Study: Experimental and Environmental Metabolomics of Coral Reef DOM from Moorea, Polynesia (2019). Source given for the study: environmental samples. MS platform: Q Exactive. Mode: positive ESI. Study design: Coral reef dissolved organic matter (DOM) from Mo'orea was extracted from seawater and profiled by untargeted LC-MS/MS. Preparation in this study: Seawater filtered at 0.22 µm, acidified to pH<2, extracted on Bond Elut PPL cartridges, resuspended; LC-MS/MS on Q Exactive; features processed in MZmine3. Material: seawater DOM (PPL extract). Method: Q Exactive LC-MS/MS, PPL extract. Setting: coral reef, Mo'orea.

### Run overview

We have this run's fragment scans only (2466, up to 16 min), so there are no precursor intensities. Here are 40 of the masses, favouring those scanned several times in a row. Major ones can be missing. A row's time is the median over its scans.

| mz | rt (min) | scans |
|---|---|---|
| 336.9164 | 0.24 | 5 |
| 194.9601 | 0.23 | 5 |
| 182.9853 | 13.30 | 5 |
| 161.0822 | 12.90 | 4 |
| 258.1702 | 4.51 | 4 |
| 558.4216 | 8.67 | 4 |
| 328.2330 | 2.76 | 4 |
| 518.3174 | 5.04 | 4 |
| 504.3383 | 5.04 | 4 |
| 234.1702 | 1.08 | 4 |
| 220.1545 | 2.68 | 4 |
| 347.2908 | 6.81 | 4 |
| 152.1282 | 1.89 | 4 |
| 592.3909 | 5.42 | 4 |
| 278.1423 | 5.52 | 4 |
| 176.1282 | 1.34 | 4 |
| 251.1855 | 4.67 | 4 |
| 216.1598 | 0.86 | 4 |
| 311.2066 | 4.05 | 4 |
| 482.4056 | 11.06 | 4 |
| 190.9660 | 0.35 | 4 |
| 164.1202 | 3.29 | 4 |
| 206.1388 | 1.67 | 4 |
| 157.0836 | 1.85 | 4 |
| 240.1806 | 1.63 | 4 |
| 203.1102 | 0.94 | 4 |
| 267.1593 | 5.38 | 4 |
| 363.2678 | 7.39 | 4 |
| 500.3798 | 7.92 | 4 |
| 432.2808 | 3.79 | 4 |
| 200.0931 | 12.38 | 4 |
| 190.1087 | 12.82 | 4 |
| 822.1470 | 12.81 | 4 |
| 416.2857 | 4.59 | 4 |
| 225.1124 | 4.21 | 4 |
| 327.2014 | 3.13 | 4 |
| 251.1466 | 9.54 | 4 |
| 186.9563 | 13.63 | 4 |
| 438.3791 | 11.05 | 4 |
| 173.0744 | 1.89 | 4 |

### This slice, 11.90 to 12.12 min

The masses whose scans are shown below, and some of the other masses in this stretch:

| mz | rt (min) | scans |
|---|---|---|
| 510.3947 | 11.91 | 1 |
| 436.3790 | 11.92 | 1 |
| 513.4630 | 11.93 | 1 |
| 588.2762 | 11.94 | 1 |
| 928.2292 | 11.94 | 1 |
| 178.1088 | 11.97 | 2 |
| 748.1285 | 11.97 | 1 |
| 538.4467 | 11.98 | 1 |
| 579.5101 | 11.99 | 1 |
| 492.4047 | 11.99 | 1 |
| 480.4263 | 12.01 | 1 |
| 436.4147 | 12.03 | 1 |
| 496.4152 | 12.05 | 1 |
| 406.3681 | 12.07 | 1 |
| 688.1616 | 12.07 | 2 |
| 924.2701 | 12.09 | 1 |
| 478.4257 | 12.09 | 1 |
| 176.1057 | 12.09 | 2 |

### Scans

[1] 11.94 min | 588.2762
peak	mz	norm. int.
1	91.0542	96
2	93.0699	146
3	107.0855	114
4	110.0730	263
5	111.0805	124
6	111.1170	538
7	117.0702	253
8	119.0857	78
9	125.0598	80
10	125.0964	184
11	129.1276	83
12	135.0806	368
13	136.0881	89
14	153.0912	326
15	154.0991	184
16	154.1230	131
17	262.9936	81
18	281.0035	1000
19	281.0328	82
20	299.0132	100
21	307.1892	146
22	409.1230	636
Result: Small ions: 154.1230 C9H16NO+, 153.0912 C9H13O2+, 135.0806 C9H11O+, 129.1276 C8H17O+, 125.0964 C8H13O+, 125.0598 C7H9O2+, 119.0857 C9H11+, 117.0702 C9H9+, 111.1170 C8H15+, 111.0805 C7H11O+, 107.0855 C8H11+, 93.0699 C7H9+, 91.0542 C7H7+.

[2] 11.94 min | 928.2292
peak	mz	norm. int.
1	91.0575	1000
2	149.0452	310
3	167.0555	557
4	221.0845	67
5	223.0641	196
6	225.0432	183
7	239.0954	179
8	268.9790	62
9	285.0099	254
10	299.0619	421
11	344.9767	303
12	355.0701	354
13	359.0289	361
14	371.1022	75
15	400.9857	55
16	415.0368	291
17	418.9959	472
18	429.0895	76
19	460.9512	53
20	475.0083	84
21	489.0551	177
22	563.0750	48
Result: Likely siloxane background ion.

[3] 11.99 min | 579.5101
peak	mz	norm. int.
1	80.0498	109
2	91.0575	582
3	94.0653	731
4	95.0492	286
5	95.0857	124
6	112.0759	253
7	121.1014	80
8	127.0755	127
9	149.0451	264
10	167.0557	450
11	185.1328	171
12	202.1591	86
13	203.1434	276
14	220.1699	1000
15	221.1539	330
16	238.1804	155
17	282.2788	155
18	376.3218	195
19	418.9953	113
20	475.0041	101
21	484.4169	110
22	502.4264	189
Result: Small ions: 127.0755 C7H11O2+, 121.1014 C9H13+, 112.0759 C6H10NO+, 95.0857 C7H11+, 95.0492 C6H7O+, 94.0653 C6H8N+, 80.0498 C5H6N+.

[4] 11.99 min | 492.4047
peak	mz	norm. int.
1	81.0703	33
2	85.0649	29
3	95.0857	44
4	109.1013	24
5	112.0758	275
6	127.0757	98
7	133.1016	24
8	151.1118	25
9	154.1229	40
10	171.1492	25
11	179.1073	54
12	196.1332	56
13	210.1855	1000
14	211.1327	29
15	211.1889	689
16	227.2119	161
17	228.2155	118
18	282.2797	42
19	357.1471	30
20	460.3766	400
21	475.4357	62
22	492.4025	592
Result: Best ion formula, uncertain: C30H54NO4+. Another ion of the same compound would help confirm this.

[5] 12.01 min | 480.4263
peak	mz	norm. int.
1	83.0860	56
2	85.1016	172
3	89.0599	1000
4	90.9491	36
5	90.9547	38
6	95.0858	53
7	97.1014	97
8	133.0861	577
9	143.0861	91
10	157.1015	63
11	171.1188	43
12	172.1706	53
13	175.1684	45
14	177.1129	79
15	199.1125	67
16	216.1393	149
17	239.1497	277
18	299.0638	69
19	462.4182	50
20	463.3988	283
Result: [M+NH4]+ of C26H54O6; a weak lead is 2-[2-[2-[2-(2-hexadecoxyethoxy)ethoxy]ethoxy]ethoxy]ethanol, CCCCCCCCCCCCCCCCOCCOCCOCCOCCOCCO or something close to it. Likely class: Organooxygen compounds.
Assigned peaks:
- m/z 83.0860 C6H11+
- m/z 85.1016 C6H13+
- m/z 95.0858 C7H11+
- m/z 97.1014 C7H13+
- m/z 143.0861 C11H11+
- m/z 157.1015 C12H13+
- m/z 172.1706 C10H22NO+
- m/z 239.1497 C10H23O6+
- m/z 463.3988 C26H55O6+ (NH3 lost)

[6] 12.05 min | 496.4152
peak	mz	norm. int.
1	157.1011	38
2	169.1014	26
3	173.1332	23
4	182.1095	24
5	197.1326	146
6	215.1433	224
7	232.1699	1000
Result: Best ion formula, uncertain: C33H54NO2+.
Assigned peaks:
- m/z 197.1326 C15H17+
- m/z 215.1433 C15H19O+
- m/z 232.1699 C15H22NO+

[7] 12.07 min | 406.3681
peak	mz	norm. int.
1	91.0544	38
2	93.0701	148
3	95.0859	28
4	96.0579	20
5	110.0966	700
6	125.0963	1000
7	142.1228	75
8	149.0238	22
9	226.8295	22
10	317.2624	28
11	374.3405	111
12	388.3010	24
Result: Likely formula C26H47NO2 ([M+H]+, ion C26H48NO2+).
Assigned peaks:
- m/z 93.0701 C7H9+
- m/z 110.0966 C7H12N+
- m/z 125.0963 C8H13O+
- m/z 142.1228 C8H16NO+

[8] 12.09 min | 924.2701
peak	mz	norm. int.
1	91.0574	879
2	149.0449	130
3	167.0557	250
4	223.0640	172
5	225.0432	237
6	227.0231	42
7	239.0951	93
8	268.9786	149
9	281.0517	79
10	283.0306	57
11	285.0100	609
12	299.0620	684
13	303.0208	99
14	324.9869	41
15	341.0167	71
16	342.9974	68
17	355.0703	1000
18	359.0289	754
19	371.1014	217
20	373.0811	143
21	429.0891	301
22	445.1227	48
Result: Likely siloxane background ion.

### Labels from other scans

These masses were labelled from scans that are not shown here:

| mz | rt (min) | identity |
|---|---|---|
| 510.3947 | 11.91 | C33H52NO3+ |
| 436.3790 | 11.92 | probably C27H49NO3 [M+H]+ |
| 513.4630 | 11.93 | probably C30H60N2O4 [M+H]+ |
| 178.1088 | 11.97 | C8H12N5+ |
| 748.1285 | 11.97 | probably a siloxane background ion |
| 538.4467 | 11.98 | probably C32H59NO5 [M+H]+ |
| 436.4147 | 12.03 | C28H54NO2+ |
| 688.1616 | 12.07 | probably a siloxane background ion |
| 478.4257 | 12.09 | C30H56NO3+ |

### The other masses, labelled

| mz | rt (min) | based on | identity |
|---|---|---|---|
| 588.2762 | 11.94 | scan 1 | unknown |
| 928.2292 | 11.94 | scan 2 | probably a siloxane background ion |
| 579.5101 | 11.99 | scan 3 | unknown |
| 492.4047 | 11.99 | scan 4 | tentatively C30H54NO4+ |
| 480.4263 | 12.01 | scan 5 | tentatively 2-[2-[2-[2-(2-hexadecoxyethoxy)ethoxy]ethoxy]ethoxy]ethanol or an isomer, C26H54O6 [M+NH4]+, usually a lab contaminant |
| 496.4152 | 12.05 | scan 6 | tentatively C33H54NO2+ |
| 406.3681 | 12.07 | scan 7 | probably C26H47NO2 [M+H]+ |
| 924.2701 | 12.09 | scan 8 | probably a siloxane background ion |
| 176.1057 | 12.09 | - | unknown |